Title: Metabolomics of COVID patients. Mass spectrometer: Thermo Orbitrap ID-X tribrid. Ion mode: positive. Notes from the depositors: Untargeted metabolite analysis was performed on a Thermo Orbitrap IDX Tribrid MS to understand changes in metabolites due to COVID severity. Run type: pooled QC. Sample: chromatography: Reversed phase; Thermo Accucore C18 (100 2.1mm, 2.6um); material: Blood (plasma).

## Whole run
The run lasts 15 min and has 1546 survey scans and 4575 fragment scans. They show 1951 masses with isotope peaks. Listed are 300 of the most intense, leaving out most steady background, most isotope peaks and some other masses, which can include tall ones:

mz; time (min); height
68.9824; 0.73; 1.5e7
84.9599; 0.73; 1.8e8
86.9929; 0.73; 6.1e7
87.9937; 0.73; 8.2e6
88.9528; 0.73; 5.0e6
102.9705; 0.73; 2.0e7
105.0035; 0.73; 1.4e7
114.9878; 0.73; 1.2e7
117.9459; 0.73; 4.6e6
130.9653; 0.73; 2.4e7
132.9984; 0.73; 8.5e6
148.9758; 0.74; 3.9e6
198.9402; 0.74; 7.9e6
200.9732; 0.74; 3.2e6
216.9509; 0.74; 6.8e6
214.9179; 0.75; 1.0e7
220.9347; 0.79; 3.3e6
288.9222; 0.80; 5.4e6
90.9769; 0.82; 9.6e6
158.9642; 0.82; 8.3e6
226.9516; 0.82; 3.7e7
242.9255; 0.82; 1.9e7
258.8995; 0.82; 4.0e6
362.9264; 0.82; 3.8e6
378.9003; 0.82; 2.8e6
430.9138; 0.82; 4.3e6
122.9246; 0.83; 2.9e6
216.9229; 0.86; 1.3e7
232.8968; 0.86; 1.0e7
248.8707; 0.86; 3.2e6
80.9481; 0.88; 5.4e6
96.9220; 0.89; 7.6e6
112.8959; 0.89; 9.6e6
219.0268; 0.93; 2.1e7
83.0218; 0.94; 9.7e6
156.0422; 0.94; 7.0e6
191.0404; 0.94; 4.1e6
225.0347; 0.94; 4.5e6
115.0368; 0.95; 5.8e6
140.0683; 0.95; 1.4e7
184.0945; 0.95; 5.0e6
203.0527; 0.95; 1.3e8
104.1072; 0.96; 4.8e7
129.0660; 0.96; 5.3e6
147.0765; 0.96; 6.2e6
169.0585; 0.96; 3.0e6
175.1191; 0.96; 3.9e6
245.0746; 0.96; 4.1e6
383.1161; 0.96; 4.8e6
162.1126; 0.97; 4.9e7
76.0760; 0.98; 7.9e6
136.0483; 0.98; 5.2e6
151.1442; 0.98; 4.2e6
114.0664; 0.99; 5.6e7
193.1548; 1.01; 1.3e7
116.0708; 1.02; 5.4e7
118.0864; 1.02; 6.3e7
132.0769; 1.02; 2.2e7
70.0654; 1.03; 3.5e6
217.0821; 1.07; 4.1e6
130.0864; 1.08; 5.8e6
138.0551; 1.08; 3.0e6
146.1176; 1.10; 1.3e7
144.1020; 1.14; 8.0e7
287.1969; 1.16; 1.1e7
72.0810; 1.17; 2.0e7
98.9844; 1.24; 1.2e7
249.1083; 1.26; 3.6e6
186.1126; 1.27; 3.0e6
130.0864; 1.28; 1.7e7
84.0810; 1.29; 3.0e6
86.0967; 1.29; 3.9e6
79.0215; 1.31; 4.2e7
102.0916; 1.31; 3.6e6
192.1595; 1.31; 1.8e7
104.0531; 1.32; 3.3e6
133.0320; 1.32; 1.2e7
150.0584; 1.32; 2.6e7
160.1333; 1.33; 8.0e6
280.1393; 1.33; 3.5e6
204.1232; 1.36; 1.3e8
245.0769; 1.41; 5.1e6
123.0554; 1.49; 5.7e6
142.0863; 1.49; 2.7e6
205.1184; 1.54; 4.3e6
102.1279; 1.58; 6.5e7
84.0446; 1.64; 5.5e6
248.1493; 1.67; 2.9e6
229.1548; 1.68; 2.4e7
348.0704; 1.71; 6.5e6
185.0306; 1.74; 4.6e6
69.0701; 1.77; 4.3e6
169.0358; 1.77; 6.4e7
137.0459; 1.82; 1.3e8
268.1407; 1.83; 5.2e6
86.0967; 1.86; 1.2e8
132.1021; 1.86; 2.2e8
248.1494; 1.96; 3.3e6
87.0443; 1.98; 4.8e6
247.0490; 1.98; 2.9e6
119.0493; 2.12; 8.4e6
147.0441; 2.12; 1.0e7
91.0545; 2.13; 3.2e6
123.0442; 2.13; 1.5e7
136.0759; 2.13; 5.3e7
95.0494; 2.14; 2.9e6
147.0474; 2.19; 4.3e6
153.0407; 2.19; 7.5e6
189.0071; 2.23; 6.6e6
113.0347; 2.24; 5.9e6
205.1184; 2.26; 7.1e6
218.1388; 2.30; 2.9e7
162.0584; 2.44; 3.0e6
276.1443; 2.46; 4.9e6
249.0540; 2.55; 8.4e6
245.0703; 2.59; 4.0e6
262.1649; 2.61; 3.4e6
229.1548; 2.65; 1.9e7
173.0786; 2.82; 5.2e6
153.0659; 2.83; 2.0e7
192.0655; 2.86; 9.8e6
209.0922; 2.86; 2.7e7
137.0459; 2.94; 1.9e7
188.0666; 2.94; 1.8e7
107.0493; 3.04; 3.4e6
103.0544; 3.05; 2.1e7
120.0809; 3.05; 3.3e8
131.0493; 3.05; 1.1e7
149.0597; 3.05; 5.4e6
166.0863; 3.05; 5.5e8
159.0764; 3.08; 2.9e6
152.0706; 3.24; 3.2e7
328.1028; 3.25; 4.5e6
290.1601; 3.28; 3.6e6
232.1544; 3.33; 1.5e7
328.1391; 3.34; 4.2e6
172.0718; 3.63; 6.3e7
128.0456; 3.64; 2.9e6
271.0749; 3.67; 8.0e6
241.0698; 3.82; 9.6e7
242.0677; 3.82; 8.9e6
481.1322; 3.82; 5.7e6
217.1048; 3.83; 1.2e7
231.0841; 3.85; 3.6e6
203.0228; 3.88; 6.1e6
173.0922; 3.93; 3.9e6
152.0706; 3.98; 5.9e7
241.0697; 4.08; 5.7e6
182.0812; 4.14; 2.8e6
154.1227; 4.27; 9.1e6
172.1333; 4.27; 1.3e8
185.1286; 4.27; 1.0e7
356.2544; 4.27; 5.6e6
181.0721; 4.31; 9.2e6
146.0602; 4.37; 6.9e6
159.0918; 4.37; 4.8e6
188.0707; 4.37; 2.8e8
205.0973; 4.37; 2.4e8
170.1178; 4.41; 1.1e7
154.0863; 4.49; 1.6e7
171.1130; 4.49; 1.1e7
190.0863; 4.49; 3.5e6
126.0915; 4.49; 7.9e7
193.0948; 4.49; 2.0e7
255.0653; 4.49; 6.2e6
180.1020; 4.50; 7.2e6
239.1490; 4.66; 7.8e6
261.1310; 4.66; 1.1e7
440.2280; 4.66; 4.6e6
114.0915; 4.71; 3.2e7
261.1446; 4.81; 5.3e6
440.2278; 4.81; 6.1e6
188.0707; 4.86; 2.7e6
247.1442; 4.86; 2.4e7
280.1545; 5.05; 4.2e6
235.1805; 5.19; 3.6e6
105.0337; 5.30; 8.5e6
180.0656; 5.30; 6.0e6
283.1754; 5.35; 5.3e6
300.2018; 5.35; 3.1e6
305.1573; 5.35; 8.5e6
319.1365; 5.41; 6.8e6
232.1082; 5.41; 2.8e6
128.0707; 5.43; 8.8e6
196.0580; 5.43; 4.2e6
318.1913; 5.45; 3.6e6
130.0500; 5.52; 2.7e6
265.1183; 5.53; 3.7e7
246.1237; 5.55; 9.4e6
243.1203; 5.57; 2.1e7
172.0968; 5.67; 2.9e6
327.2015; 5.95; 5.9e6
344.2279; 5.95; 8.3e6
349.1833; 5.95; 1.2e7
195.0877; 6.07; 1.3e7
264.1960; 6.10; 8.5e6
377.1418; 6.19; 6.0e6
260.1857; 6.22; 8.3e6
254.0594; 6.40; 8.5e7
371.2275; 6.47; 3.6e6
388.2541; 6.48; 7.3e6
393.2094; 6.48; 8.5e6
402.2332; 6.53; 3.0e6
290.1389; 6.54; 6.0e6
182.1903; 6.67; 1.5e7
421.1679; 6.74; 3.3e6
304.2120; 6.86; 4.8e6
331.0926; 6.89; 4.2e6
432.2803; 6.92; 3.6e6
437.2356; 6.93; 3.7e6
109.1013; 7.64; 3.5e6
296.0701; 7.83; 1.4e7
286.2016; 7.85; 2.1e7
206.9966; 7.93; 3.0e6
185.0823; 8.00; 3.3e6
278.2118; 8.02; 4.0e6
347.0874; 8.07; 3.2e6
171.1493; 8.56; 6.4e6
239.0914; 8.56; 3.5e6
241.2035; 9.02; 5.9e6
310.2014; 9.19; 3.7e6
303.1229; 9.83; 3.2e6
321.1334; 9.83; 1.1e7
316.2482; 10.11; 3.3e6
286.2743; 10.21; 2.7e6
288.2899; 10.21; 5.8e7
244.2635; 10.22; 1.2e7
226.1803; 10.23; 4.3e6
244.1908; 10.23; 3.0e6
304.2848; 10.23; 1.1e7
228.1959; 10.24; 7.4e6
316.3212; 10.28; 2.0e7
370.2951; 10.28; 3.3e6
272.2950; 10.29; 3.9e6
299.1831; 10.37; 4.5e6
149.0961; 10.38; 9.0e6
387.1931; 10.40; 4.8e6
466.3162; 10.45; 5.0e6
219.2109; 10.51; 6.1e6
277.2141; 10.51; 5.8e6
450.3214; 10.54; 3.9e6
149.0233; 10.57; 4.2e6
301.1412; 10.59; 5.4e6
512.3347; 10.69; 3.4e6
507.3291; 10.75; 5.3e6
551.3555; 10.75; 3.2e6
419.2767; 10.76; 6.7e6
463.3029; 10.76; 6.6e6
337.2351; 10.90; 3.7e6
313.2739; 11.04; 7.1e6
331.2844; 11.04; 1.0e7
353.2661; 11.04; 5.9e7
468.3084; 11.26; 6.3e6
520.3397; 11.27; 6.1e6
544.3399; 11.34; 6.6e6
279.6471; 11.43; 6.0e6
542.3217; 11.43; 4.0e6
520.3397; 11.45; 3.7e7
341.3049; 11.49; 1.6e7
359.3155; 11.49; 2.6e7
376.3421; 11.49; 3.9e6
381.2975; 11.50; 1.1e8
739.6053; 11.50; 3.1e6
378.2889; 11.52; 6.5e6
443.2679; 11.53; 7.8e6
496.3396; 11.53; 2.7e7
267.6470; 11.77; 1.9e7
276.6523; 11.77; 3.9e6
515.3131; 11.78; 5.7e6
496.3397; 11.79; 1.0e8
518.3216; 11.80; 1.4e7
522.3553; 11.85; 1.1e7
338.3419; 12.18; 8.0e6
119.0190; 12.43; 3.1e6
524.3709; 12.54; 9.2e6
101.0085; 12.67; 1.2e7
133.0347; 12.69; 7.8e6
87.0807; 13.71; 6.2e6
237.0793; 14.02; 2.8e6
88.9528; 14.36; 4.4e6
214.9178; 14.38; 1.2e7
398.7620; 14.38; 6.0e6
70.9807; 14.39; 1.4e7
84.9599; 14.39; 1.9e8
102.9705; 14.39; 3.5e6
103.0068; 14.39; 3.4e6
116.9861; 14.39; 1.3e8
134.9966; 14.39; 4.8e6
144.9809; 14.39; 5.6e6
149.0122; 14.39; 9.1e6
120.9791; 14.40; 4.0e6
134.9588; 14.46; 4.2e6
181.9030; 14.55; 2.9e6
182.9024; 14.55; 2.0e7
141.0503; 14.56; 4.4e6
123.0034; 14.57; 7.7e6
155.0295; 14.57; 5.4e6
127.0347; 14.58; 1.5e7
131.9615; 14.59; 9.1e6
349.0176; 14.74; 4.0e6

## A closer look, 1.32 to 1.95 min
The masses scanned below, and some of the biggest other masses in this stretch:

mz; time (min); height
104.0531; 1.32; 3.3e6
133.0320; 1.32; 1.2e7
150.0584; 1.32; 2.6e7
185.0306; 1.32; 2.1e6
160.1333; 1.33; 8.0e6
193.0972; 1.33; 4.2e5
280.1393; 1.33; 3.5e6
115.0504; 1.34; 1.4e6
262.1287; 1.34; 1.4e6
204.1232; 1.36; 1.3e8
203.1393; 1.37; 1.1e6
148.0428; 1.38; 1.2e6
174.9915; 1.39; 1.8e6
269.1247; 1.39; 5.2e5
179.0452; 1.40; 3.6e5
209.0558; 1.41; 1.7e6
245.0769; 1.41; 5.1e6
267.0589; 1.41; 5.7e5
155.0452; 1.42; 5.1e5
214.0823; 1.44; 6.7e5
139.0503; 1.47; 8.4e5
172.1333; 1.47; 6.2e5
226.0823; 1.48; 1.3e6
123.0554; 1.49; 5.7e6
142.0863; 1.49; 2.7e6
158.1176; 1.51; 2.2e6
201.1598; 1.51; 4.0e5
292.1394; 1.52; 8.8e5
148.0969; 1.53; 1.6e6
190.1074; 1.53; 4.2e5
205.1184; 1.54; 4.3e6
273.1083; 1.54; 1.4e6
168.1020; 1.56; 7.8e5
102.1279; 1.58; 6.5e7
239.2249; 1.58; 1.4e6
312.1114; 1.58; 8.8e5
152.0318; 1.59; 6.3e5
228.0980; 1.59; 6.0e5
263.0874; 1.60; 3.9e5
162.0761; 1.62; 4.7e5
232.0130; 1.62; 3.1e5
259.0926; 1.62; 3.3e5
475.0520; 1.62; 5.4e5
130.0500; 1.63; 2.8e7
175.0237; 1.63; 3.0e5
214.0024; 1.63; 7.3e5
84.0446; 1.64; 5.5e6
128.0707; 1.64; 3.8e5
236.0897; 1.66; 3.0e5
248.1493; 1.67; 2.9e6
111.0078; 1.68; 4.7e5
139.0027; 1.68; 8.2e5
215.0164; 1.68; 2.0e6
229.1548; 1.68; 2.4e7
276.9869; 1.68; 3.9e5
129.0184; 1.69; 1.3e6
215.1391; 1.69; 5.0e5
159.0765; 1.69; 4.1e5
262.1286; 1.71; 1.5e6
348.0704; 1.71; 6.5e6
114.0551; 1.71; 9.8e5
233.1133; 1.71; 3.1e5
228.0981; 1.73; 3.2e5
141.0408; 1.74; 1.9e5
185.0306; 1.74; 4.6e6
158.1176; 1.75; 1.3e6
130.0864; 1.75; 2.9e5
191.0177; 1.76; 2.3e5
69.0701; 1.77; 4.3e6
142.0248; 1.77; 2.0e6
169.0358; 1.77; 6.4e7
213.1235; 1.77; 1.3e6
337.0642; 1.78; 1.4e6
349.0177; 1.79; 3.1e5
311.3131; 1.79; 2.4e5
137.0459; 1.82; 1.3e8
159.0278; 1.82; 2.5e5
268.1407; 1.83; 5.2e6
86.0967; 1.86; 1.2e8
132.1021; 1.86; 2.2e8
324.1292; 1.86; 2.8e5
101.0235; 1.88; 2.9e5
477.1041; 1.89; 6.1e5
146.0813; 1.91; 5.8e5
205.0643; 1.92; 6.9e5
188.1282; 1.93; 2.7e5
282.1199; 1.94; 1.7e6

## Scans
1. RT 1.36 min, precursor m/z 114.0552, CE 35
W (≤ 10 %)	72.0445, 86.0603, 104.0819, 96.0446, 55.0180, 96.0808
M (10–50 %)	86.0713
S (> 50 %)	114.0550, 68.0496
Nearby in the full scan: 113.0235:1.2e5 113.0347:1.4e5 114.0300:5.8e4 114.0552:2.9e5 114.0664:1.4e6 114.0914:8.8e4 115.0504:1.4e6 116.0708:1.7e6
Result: The ion is C5H8NO2+. Estimated probability 1.00. Likely class: Carboxylic acids and derivatives.
Structure candidates, most likely first:
1-Pyrroline-5-carboxylic acid, O=C(O)C1CCC=N1 as [M+H]+, p=0.18
4-hydroxyproline, O=C(O)C1CC(O)CN1 as [M+H-H2O]+, p=0.05
Propargylglycine, C#CCC(N)C(=O)O as [M+H]+, p=0.04
Acetic acid, 2-(prop-2-ynylamino)-, C#CCNCC(=O)O as [M+H]+, p=0.03
something else, p=0.70
Annotated peaks:
55.0180: C3H3O+ loss of C2H5NO
68.0496: C4H6N+ loss of CH2O2
72.0445: C3H6NO+ loss of C2H2O
86.0603: C4H8NO+ loss of CO
96.0446: C5H6NO+ loss of H2O
114.0550: precursor

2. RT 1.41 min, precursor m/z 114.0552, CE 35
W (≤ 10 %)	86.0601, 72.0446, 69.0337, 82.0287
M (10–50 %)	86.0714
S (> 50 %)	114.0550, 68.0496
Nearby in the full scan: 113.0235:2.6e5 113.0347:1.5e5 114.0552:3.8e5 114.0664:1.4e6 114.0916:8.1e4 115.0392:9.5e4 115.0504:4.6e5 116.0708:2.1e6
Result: The ion is C5H8NO2+. Estimated probability 1.00. Likely class: Carboxylic acids and derivatives.
Structure candidates, most likely first:
1-Pyrroline-5-carboxylic acid, O=C(O)C1CCC=N1 as [M+H]+, p=0.35
4-hydroxyproline, O=C(O)C1CC(O)CN1 as [M+H-H2O]+, p=0.05
Propargylglycine, C#CCC(N)C(=O)O as [M+H]+, p=0.04
Acetic acid, 2-(prop-2-ynylamino)-, C#CCNCC(=O)O as [M+H]+, p=0.03
something else, p=0.53
Annotated peaks:
68.0496: C4H6N+ loss of CH2O2
69.0337: C4H5O+ loss of CH3NO
72.0446: C3H6NO+ loss of C2H2O
82.0287: C4H4NO+ loss of CH4O
86.0601: C4H8NO+ loss of CO
114.0550: precursor

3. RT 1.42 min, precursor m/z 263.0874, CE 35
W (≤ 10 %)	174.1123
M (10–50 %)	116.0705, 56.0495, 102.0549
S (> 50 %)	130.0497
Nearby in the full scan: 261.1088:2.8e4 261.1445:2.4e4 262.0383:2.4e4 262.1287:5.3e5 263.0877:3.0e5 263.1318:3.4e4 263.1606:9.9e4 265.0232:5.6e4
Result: Likely formula C9H14N2O7 ([M+H]+, ion C9H15N2O7+). Estimated probability 0.93. Likely class: Carboxylic acids and derivatives.
Structure candidates for C9H14N2O7 [M+H]+, most likely first:
O=CN(CCN(CC(=O)O)CC(=O)O)CC(=O)O (in silico), p=0.21
something else, p=0.79
Annotated peaks:
56.0495: C3H6N+
102.0549: C4H8NO2+ loss of C5H7NO5
116.0705: C5H10NO2+ loss of C4H5NO5
130.0497: C5H8NO3+ loss of C4H7NO4

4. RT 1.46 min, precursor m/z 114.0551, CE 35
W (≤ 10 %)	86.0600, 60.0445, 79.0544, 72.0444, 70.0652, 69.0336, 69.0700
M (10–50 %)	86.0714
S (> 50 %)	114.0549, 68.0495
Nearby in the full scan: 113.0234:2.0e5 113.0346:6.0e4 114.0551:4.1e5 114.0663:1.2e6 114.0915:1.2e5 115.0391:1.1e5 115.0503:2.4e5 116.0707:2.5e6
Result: The ion is C5H8NO2+. Estimated probability 1.00. Likely class: Carboxylic acids and derivatives.
Structure candidates, most likely first:
1-Pyrroline-5-carboxylic acid, O=C(O)C1CCC=N1 as [M+H]+, p=0.35
4-hydroxyproline, O=C(O)C1CC(O)CN1 as [M+H-H2O]+, p=0.05
Propargylglycine, C#CCC(N)C(=O)O as [M+H]+, p=0.04
Acetic acid, 2-(prop-2-ynylamino)-, C#CCNCC(=O)O as [M+H]+, p=0.03
something else, p=0.53
Annotated peaks:
60.0445: C2H6NO+ loss of C3H2O
68.0495: C4H6N+ loss of CH2O2
69.0336: C4H5O+ loss of CH3NO
70.0652: C4H8N+ loss of CO2
72.0444: C3H6NO+ loss of C2H2O
86.0600: C4H8NO+ loss of CO
114.0549: precursor

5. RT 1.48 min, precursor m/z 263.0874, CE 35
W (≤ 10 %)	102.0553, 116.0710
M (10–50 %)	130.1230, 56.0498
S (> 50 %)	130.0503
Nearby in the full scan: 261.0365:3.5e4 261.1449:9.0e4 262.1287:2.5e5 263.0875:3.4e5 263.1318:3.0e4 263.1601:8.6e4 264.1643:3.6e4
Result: Likely formula C9H14N2O7 ([M+H]+, ion C9H15N2O7+). Estimated probability 0.93. Likely class: Carboxylic acids and derivatives.
Structure candidates for C9H14N2O7 [M+H]+, most likely first:
O=CN(CCN(CC(=O)O)CC(=O)O)CC(=O)O (in silico), p=0.21
something else, p=0.79
Annotated peaks:
56.0498: C3H6N+
102.0553: C4H8NO2+ loss of C5H7NO5
116.0710: C5H10NO2+ loss of C4H5NO5
130.0503: C5H8NO3+ loss of C4H7NO4

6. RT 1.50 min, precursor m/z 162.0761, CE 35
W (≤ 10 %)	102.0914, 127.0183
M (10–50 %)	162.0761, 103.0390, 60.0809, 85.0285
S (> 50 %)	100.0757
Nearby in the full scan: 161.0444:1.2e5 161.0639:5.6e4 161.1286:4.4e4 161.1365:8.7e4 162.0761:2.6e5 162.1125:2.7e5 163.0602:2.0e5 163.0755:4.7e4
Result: The ion is C6H12NO4+. Estimated probability 0.98.
Annotated peaks:
60.0809: C3H10N+ loss of C3H2O4
85.0285: C4H5O2+ loss of C2H7NO2
100.0757: C5H10NO+ loss of CH2O3
103.0390: C4H7O3+ loss of C2H5NO
162.0761: precursor

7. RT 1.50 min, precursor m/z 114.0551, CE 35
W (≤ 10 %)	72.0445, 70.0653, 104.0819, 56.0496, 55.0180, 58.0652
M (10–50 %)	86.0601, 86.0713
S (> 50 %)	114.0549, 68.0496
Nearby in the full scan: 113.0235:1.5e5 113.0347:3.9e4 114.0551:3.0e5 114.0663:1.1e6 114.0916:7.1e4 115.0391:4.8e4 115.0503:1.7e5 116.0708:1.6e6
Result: The ion is C5H8NO2+. Estimated probability 1.00. Likely class: Carboxylic acids and derivatives.
Structure candidates, most likely first:
1-Pyrroline-5-carboxylic acid, O=C(O)C1CCC=N1 as [M+H]+, p=0.35
4-hydroxyproline, O=C(O)C1CC(O)CN1 as [M+H-H2O]+, p=0.05
Propargylglycine, C#CCC(N)C(=O)O as [M+H]+, p=0.04
Acetic acid, 2-(prop-2-ynylamino)-, C#CCNCC(=O)O as [M+H]+, p=0.03
something else, p=0.53
Annotated peaks:
55.0180: C3H3O+ loss of C2H5NO
56.0496: C3H6N+ loss of C2H2O2
58.0652: C3H8N+ loss of C2O2
68.0496: C4H6N+ loss of CH2O2
70.0653: C4H8N+ loss of CO2
72.0445: C3H6NO+ loss of C2H2O
86.0601: C4H8NO+ loss of CO
114.0549: precursor

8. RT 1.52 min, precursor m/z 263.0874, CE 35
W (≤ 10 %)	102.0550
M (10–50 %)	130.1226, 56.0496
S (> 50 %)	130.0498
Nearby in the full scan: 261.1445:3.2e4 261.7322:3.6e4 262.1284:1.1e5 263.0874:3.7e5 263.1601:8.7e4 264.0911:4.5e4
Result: Likely formula C9H14N2O7 ([M+H]+, ion C9H15N2O7+). Estimated probability 0.94. Likely class: Carboxylic acids and derivatives.
Structure candidates for C9H14N2O7 [M+H]+, most likely first:
O=CN(CCN(CC(=O)O)CC(=O)O)CC(=O)O (in silico), p=0.21
something else, p=0.79
Annotated peaks:
56.0496: C3H6N+
102.0550: C4H8NO2+ loss of C5H7NO5
130.0498: C5H8NO3+ loss of C4H7NO4

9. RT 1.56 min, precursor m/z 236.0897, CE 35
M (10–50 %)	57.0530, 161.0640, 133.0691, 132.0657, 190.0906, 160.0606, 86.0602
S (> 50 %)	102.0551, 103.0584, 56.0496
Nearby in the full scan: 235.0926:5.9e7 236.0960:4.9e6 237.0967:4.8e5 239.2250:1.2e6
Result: Tentative composition C10H15NNaO4+. Another ion of the same compound would help confirm this. Estimated probability 0.70. The spectrum may be mixed.
Annotated peaks:
56.0496: C3H6N+ loss of C7H9NaO4
86.0602: C4H8NO+ loss of C6H7NaO3
102.0551: C4H8NO2+ loss of C6H7NaO2
132.0657: C5H10NO3+ loss of C5H5NaO
160.0606: C6H10NO4+ loss of C4H5Na

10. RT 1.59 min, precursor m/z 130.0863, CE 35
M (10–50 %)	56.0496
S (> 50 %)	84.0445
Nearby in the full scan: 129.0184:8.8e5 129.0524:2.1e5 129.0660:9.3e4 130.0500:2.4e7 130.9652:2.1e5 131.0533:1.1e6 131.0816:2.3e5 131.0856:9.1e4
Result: Tentatively Pipecolic acid, O=C(O)C1CCCCN1 (C6H11NO2, [M+H]+). Estimated probability 0.65. Likely class: Carboxylic acids and derivatives. The spectrum may be mixed.
Structure candidates for C6H11NO2 [M+H]+, most likely first:
Pipecolic acid, O=C(O)C1CCCCN1, p=0.65
something else, p=0.35
Annotated peaks:
56.0496: C3H6N+ loss of C3H6O2
84.0445: C4H6NO+ loss of C2H6O

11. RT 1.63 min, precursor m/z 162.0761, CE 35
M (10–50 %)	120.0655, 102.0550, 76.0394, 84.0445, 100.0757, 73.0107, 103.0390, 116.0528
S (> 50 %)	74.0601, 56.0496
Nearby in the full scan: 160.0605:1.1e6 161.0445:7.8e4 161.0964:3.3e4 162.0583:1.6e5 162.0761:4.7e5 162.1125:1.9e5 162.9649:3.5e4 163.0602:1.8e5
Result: Likely formula C6H11NO4 ([M+H]+, ion C6H12NO4+). Estimated probability 0.95. Likely class: Carboxylic acids and derivatives.
Structure candidates for C6H11NO4 [M+H]+, most likely first:
N-acetyl-threonine, CC(=O)NC(C(=O)O)C(C)O, p=0.15
something else, p=0.85
Annotated peaks:
56.0496: C3H6N+ loss of C3H6O4
74.0601: C3H8NO+ loss of C3H4O3
76.0394: C2H6NO2+ loss of C4H6O2
84.0445: C4H6NO+ loss of C2H6O3
100.0757: C5H10NO+ loss of CH2O3
102.0550: C4H8NO2+ loss of C2H4O2
103.0390: C4H7O3+ loss of C2H5NO
120.0655: C4H10NO3+ loss of C2H2O

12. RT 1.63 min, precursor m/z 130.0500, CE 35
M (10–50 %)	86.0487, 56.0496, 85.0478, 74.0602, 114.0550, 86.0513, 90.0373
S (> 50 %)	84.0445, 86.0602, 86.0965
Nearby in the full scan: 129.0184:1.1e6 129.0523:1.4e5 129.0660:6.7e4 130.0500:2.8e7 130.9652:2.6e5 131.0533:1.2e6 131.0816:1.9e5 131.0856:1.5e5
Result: Tentatively Pyroglutamic acid, O=C1CCC(C(=O)O)N1 (C5H7NO3, [M+H]+). Estimated probability 0.63. Likely class: Carboxylic acids and derivatives. A better scan would help confirm this.
Structure candidates, most likely first:
Pyroglutamic acid, O=C1CCC(C(=O)O)N1 as [M+H]+, p=0.63
glutamic acid, NC(CCC(=O)O)C(=O)O as [M+H-H2O]+, p=0.06
something else, p=0.31
Annotated peaks:
56.0496: C3H6N+ loss of C2H2O3
74.0602: C3H8NO+ loss of C2O2
84.0445: C4H6NO+ loss of CH2O2
86.0602: C4H8NO+ loss of CO2

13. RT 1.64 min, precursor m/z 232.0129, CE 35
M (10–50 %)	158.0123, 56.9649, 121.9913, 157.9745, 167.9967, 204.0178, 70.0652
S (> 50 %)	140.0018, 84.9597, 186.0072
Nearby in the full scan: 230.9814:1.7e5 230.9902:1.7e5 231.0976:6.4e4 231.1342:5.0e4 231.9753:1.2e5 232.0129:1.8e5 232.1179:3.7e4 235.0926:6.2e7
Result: Probably not a sample metabolite as such: calcium adduct ion, CaC6H10NO6+. Estimated probability 0.95.

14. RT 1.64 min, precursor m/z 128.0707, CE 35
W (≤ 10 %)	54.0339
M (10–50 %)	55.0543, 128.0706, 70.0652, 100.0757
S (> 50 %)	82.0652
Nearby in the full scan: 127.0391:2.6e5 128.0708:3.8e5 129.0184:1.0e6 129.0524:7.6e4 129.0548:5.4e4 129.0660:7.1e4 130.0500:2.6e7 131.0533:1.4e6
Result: The ion is C6H10NO2+. Estimated probability 0.99.
Annotated peaks:
54.0339: C3H4N+ loss of C3H6O2
55.0543: C4H7+ loss of C2H3NO2
70.0652: C4H8N+ loss of C2H2O2
82.0652: C5H8N+ loss of CH2O2
100.0757: C5H10NO+ loss of CO
128.0706: precursor

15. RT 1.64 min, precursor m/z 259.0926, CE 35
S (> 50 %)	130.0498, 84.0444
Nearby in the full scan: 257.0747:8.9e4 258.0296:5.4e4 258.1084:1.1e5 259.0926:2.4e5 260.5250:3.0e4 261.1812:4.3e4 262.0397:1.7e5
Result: Comes out with scan 12, and the two masses fit one molecule, C5H7NO3, as [M+H]+ there and [2M+H]+ here. That would make the ion C10H15N2O6+.
Annotated peaks:
84.0444: C4H6NO+ loss of C6H9NO5
130.0498: C5H8NO3+ loss of C5H7NO3

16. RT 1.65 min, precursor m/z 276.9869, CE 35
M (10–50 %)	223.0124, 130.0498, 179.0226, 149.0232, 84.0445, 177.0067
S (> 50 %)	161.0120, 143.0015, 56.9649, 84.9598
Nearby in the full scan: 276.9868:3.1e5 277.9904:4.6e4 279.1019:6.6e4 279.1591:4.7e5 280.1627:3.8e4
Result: Probably not a sample metabolite as such: calcium adduct ion, CaC7H9O9+. Estimated probability 0.80.

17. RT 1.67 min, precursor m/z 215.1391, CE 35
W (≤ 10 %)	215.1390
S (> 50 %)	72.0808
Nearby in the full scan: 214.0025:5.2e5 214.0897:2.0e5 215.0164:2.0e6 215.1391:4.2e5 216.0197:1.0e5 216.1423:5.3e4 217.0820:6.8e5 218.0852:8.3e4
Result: Likely formula C10H18N2O3 ([M+H]+, ion C10H19N2O3+). Estimated probability 0.97. Likely class: Carboxylic acids and derivatives.
Structure candidates for C10H18N2O3 [M+H]+, most likely first:
CC(C(=O)N1CCCC1C(=O)O)N(C)C, p=0.27
Valylproline, CC(C)C(N)C(=O)N1CCCC1C(=O)O, p=0.04
something else, p=0.69
Annotated peaks:
72.0808: C4H10N+ loss of C6H9NO3
215.1390: precursor

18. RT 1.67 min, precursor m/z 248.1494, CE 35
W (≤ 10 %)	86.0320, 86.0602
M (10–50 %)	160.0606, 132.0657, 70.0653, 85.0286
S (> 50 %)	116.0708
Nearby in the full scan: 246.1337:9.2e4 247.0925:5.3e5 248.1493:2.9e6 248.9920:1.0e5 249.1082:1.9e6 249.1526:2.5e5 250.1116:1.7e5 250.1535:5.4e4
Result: The ion is C11H22NO5+. Estimated probability 0.93. Likely class: Carboxylic acids and derivatives.
Annotated peaks:
70.0653: C4H8N+ loss of C7H14O5
85.0286: C4H5O2+ loss of C7H17NO3
86.0602: C4H8NO+ loss of C7H14O4
116.0708: C5H10NO2+ loss of C6H12O3
132.0657: C5H10NO3+ loss of C6H12O2
160.0606: C6H10NO4+ loss of C5H12O

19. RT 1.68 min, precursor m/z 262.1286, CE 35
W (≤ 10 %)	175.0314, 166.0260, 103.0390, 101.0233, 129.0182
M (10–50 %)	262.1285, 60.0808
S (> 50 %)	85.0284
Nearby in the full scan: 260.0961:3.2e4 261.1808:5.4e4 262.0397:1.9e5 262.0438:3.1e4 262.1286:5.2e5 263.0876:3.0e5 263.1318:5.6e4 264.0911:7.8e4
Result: CAR 4:1;O2, C11H19NO6, [M+H]+; acylcarnitine by its class-specific fragments. The places of the oxygens and of any double bond are not determined.
Annotated peaks:
60.0808: C3H10N+
85.0284: C4H5O2+ loss of C7H15NO4
101.0233: C4H5O3+ loss of C7H15NO3
103.0390: C4H7O3+ loss of C7H13NO3
129.0182: C5H5O4+ loss of C6H15NO2
262.1285: precursor

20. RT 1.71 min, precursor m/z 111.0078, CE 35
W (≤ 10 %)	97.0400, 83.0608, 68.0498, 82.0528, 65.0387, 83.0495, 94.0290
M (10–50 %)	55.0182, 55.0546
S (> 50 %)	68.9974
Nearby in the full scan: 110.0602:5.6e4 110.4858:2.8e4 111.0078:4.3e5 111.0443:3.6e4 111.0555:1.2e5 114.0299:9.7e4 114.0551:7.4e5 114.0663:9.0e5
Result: The ion is C5H3O3+. May be an in-source fragment. Estimated probability 0.94.
Annotated peaks:
55.0182: C3H3O+ loss of C2O2
68.9974: C3HO2+ loss of C2H2O

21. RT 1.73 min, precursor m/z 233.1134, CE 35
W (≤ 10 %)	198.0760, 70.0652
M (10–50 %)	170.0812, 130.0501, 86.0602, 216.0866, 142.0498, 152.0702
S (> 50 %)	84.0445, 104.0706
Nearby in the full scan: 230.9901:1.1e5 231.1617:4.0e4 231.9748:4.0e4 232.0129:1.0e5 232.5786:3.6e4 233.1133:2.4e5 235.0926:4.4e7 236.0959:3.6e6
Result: Tentatively CC(CNC(=O)CCC(N)C(=O)O)C(=O)O (C9H16N2O5, [M+H]+). Estimated probability 0.53. Likely class: Carboxylic acids and derivatives.
Structure candidates for C9H16N2O5 [M+H]+, most likely first:
CC(CNC(=O)CCC(N)C(=O)O)C(=O)O, p=0.53
gamma-Glutamyl-GABA, NC(CCC(=O)NCCCC(=O)O)C(=O)O, p=0.14
something else, p=0.33
Annotated peaks:
70.0652: C4H8N+ loss of C5H9NO5
84.0445: C4H6NO+ loss of C5H11NO4
86.0602: C4H8NO+ loss of C5H9NO4
104.0706: C4H10NO2+ loss of C5H7NO3
130.0501: C5H8NO3+ loss of C4H9NO2
142.0498: C6H8NO3+ loss of C3H9NO2
152.0702: C8H10NO2+
170.0812: C8H12NO3+ loss of CH5NO2
198.0760: C9H12NO4+ loss of H2O + NH3
216.0866: C9H14NO5+ loss of NH3

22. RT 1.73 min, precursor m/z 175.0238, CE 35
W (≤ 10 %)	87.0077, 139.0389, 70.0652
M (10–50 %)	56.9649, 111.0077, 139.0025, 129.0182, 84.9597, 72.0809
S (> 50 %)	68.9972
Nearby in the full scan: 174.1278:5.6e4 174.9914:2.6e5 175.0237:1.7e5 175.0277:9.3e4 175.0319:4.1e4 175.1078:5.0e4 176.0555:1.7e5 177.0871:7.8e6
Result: Likely formula C6H6O6 ([M+H]+, ion C6H7O6+). Estimated probability 0.82. The spectrum may be mixed.
Structure candidates, most likely first:
3,4-dihydroxyhexa-2,4-dienedioic acid, O=C(O)C=C(O)C(O)=CC(=O)O as [M+H]+, p=0.17
Citric acid, O=C(O)CC(O)(CC(=O)O)C(=O)O as [M+H-H2O]+, p=0.10
Aconitic acid, O=C(O)C=C(CC(=O)O)C(=O)O as [M+H]+, p=0.09
2,4-dioxohexanedioic acid, O=C(O)CC(=O)CC(=O)C(=O)O as [M+H]+ (in silico), p=0.03
something else, p=0.61
Annotated peaks:
68.9972: C3HO2+ loss of C3H6O4
87.0077: C3H3O3+ loss of C3H4O3
111.0077: C5H3O3+ loss of CH2O2 + H2O
129.0182: C5H5O4+ loss of CH2O2

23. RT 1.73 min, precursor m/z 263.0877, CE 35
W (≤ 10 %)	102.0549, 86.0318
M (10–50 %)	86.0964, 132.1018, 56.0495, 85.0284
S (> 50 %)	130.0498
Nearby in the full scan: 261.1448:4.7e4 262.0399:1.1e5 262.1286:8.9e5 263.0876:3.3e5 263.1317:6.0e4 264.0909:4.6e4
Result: Likely formula C9H14N2O7 ([M+H]+, ion C9H15N2O7+). Estimated probability 0.93. Likely class: Carboxylic acids and derivatives.
Annotated peaks:
56.0495: C3H6N+
85.0284: C4H5O2+ loss of C5H10N2O5
86.0964: C5H12N+ loss of C4H3NO7
102.0549: C4H8NO2+ loss of C5H7NO5
130.0498: C5H8NO3+ loss of C4H7NO4
132.1018: C6H14NO2+ loss of C3HNO5

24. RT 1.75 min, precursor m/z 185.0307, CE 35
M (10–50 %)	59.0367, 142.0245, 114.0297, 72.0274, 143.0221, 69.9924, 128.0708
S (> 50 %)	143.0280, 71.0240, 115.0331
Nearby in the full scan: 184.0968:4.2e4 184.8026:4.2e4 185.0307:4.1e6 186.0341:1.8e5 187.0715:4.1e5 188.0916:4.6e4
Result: Likely formula C5H4N4O4 ([M+H]+, ion C5H5N4O4+). Some main peaks are unassigned, so the spectrum may be mixed.

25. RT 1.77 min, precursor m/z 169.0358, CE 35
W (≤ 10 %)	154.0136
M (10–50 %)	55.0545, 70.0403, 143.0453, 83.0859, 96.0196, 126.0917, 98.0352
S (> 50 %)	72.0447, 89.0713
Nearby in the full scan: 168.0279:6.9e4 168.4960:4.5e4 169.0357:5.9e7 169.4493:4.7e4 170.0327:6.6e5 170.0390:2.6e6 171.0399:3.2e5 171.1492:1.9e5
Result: The ion is C5H5N4O3+. A better scan would help confirm this. Some main peaks are unassigned, so the spectrum may be mixed.

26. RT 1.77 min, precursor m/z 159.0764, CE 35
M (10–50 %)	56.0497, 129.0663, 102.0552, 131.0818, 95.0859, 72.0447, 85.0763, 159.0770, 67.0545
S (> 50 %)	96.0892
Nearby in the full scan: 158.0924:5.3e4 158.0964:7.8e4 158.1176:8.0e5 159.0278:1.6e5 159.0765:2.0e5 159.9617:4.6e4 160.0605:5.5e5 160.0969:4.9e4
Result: Tentative composition C6H11N2O3+. Estimated probability 0.68. The spectrum may be mixed.
Structure candidates for C6H10N2O3 [M+H]+, most likely first:
2-(2-oxopiperazin-1-yl)acetic acid, O=C(O)CN1CCNCC1=O, p=0.04
6-(hydroxymethyl)-1-methylpiperazine-2,5-dione, CN1C(=O)CNC(=O)C1CO, p=0.04
O=C(O)CN1CCN=C1CO (in silico), p=0.03
something else, p=0.89
Annotated peaks:
56.0497: C3H6N+ loss of C3H5NO3
67.0545: C5H7+ loss of CH4N2O3
72.0447: C3H6NO+ loss of C3H5NO2
85.0763: C4H9N2+ loss of C2H2O3
102.0552: C4H8NO2+ loss of C2H3NO
129.0663: C5H9N2O2+ loss of CH2O
131.0818: C5H11N2O2+ loss of CO
159.0770: precursor

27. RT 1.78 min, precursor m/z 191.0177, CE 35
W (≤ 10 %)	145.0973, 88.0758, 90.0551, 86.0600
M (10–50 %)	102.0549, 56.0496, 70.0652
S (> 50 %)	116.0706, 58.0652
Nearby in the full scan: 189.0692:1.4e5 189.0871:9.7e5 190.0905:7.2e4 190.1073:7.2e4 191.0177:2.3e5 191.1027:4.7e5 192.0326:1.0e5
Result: Appears at about the same time as scan 25, and together they fit one molecule, C5H4N4O3, as [M+H]+ there and [M+Na]+ here. The ion is then C5H4N4NaO3+.

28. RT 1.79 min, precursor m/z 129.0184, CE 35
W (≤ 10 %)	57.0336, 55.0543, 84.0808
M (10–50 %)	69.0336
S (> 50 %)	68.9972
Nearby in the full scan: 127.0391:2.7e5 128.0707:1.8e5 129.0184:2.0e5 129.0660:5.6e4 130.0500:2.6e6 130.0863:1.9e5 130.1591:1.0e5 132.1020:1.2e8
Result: The ion is C5H5O4+. May be an in-source fragment. Estimated probability 0.93.
Annotated peaks:
57.0336: C3H5O+ loss of C2O3
68.9972: C3HO2+ loss of C2H4O2

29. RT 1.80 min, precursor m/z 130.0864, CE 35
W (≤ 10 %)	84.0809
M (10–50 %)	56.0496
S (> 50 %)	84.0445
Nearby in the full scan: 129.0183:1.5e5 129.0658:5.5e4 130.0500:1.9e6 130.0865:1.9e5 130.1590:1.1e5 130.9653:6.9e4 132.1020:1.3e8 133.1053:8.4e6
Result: Tentatively Pipecolic acid, O=C(O)C1CCCCN1 (C6H11NO2, [M+H]+). Estimated probability 0.65. Likely class: Carboxylic acids and derivatives. The spectrum may be mixed.
Structure candidates for C6H11NO2 [M+H]+, most likely first:
Pipecolic acid, O=C(O)C1CCCCN1, p=0.65
something else, p=0.35
Annotated peaks:
56.0496: C3H6N+ loss of C3H6O2
84.0445: C4H6NO+ loss of C2H6O
84.0809: C5H10N+ loss of CH2O2

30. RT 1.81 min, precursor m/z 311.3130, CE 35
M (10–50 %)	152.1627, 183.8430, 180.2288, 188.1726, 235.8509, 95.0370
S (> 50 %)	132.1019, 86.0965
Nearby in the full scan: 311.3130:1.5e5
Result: Small ions: 86.0965 C5H12N+.

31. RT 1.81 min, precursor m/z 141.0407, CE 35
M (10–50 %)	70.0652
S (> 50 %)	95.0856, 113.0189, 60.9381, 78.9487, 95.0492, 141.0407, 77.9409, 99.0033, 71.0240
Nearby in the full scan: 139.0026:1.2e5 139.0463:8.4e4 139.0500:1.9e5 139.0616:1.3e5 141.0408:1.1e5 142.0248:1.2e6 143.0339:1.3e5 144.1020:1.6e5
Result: The ion is C4H5N4O2+. May be an in-source fragment. Some main peaks are unassigned, so the spectrum may be mixed.

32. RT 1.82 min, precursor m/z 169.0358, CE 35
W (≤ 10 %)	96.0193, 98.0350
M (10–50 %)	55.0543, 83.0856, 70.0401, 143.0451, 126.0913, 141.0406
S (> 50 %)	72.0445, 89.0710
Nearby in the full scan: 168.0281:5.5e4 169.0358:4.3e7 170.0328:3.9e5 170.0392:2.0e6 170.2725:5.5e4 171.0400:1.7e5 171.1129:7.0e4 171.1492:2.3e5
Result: The ion is C5H5N4O3+. A better scan would help confirm this. Some main peaks are unassigned, so the spectrum may be mixed.

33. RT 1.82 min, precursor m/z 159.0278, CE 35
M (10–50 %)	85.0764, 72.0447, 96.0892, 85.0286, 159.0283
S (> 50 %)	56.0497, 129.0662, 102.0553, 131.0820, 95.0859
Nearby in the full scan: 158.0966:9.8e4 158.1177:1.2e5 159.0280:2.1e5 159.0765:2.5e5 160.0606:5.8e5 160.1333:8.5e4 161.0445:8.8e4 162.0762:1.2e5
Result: Tentative composition C5H4N4NaO+. Another ion of the same compound would help confirm this. Some main peaks are unassigned, so the spectrum may be mixed. The spectrum may be mixed.

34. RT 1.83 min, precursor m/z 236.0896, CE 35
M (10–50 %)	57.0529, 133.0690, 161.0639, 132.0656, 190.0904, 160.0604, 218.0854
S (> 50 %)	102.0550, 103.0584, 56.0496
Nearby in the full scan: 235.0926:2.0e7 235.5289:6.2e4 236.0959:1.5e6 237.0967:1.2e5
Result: Tentative composition C10H15NNaO4+. Another ion of the same compound would help confirm this. The spectrum may be mixed.

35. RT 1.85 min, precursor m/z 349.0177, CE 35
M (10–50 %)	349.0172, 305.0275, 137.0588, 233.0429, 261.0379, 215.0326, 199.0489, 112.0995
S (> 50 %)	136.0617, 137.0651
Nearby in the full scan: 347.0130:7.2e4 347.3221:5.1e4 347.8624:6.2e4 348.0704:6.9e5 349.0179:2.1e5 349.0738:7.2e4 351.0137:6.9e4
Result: Mass differences fit CO2 to 305.0275. Small ions: 136.0617 C5H6N5+.

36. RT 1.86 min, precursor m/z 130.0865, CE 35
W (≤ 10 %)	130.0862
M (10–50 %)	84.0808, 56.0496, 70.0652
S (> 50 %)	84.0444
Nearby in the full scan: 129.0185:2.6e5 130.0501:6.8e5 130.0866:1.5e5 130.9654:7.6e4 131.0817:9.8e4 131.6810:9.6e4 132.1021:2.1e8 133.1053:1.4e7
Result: Tentatively Pipecolic acid, O=C(O)C1CCCCN1 (C6H11NO2, [M+H]+). Estimated probability 0.68. Likely class: Carboxylic acids and derivatives. The spectrum may be mixed.
Structure candidates for C6H11NO2 [M+H]+, most likely first:
Pipecolic acid, O=C(O)C1CCCCN1, p=0.68
something else, p=0.32
Annotated peaks:
56.0496: C3H6N+ loss of C3H6O2
70.0652: C4H8N+ loss of C2H4O2
84.0444: C4H6NO+ loss of C2H6O
84.0808: C5H10N+ loss of CH2O2
130.0862: precursor

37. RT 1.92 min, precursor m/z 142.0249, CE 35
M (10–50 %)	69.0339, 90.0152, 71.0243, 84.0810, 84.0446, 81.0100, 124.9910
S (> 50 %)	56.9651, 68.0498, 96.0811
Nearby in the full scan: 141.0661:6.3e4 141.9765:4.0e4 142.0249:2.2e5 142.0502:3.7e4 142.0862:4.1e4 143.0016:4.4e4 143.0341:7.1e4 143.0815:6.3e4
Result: Elutes with scan 24, which has this ion among its fragments, so it may be a piece formed before the scan. Going by this scan only: Tentative composition C4H4N3O3+. A better scan would help confirm this. Some main peaks are unassigned, so the spectrum may be mixed.

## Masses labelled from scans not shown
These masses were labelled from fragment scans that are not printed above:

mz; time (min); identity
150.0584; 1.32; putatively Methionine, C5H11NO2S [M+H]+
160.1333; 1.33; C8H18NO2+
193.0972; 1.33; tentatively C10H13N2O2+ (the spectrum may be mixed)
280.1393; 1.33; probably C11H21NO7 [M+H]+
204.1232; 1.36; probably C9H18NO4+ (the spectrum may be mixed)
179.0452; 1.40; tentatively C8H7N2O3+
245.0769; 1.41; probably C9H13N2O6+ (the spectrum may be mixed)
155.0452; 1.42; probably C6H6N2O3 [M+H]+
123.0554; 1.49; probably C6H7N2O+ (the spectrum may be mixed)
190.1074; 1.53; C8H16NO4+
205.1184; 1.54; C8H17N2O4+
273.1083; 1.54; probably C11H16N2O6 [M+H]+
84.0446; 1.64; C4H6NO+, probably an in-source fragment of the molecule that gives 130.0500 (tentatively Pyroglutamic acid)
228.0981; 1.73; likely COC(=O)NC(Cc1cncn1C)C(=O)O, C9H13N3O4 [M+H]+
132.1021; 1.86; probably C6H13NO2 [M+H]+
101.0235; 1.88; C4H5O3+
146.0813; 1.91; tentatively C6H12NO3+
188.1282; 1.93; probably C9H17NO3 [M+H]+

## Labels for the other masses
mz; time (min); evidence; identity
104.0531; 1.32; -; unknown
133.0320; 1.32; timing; probably [M+H-NH3]+ of the molecule that gives 150.0584 (putatively Methionine)
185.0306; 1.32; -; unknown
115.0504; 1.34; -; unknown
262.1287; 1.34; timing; probably [M+H-H2O]+ of the molecule that gives 280.1393 (C11H21NO7)
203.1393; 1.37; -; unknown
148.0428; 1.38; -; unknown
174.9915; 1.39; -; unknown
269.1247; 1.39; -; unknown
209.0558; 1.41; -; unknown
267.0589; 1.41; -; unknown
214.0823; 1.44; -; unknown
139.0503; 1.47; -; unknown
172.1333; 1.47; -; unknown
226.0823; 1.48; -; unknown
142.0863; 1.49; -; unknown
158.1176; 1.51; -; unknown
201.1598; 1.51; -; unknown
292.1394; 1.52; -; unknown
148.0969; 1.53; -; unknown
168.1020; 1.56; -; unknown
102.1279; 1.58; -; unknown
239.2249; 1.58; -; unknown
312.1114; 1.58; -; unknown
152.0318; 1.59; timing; probably [M+Na]+ of the molecule that gives 130.0500 (tentatively Pyroglutamic acid)
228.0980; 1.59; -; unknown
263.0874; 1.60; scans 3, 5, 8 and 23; probably C9H14N2O7 [M+H]+
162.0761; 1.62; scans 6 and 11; probably C6H11NO4 [M+H]+
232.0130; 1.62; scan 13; probably a calcium adduct ion
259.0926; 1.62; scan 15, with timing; probably [2M+H]+ of the molecule that gives 130.0500 (tentatively Pyroglutamic acid)
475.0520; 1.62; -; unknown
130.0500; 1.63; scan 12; tentatively Pyroglutamic acid, C5H7NO3 [M+H]+
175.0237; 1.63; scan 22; probably C6H6O6 [M+H]+ (the spectrum may be mixed)
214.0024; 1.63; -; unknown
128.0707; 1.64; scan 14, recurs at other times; C6H10NO2+ (perhaps background, or a peak's tail)
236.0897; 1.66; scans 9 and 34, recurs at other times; tentatively C10H15NNaO4+ (the spectrum may be mixed) (perhaps background, or a peak's tail)
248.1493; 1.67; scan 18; C11H22NO5+
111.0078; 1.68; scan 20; probably C5H3O3+
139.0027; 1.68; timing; probably [M+H-2H2O]+ of the molecule that gives 175.0237 (C6H6O6)
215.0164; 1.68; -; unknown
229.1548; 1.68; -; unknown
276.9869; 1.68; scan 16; probably a calcium adduct ion
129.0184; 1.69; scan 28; probably C5H5O4+
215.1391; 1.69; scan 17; probably C10H18N2O3 [M+H]+
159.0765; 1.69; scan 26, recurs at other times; tentatively C6H11N2O3+ (the spectrum may be mixed) (perhaps background, or a peak's tail)
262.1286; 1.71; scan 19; CAR 4:1;O2, C11H19NO6 [M+H]+
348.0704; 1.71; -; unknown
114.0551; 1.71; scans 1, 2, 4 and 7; C5H8NO2+
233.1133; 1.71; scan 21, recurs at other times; tentatively CC(CNC(=O)CCC(N)C(=O)O)C(=O)O, C9H16N2O5 [M+H]+ (perhaps background, or a peak's tail)
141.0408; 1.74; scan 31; probably C4H5N4O2+ (the spectrum may be mixed)
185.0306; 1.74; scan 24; probably C5H4N4O4 [M+H]+ (the spectrum may be mixed)
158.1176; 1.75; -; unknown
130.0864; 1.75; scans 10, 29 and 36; tentatively Pipecolic acid, C6H11NO2 [M+H]+ (the spectrum may be mixed)
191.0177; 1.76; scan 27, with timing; probably [M+Na]+ of the molecule that gives 169.0358 (C5H4N4O3)
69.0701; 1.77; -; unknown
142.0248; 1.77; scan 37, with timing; C4H4N3O3+, probably an in-source fragment of the molecule that gives 185.0306 (C5H4N4O4)
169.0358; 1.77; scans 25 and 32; probably C5H5N4O3+ (the spectrum may be mixed), which with 191.0177 and 337.0642 fits [M+H]+ of C5H4N4O3
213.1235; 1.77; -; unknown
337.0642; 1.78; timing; probably [2M+H]+ of the molecule that gives 169.0358 (C5H4N4O3)
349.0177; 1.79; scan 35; unknown
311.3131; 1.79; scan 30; unknown
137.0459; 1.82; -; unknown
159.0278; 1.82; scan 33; tentatively C5H4N4NaO+ (the spectrum may be mixed)
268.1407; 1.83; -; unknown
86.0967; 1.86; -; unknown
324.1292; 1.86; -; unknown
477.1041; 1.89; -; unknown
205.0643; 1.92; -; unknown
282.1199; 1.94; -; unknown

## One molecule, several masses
- At 1.32 min, 2 masses probably come from one molecule, putatively Methionine (C5H11NO2S): 150.0584 [M+H]+ and 133.0320 [M+H-NH3]+.
- At 1.33 min, 2 masses probably come from one molecule, C11H21NO7: 280.1393 [M+H]+ and 262.1287 [M+H-H2O]+.
- At 1.63 min, 4 masses probably come from one molecule, tentatively Pyroglutamic acid (C5H7NO3): 130.0500 [M+H]+, 152.0318 [M+Na]+, 259.0926 [2M+H]+ and 84.0446 fragment.
- At 1.63 min, 2 masses probably come from one molecule, C6H6O6: 175.0237 [M+H]+ and 139.0027 [M+H-2H2O]+.
- At 1.74 min, 2 masses probably come from one molecule, C5H4N4O4: 185.0306 [M+H]+ and 142.0248 fragment.
- At 1.77 min, 3 masses probably come from one molecule, C5H4N4O3: 169.0358 [M+H]+, 191.0177 [M+Na]+ and 337.0642 [2M+H]+.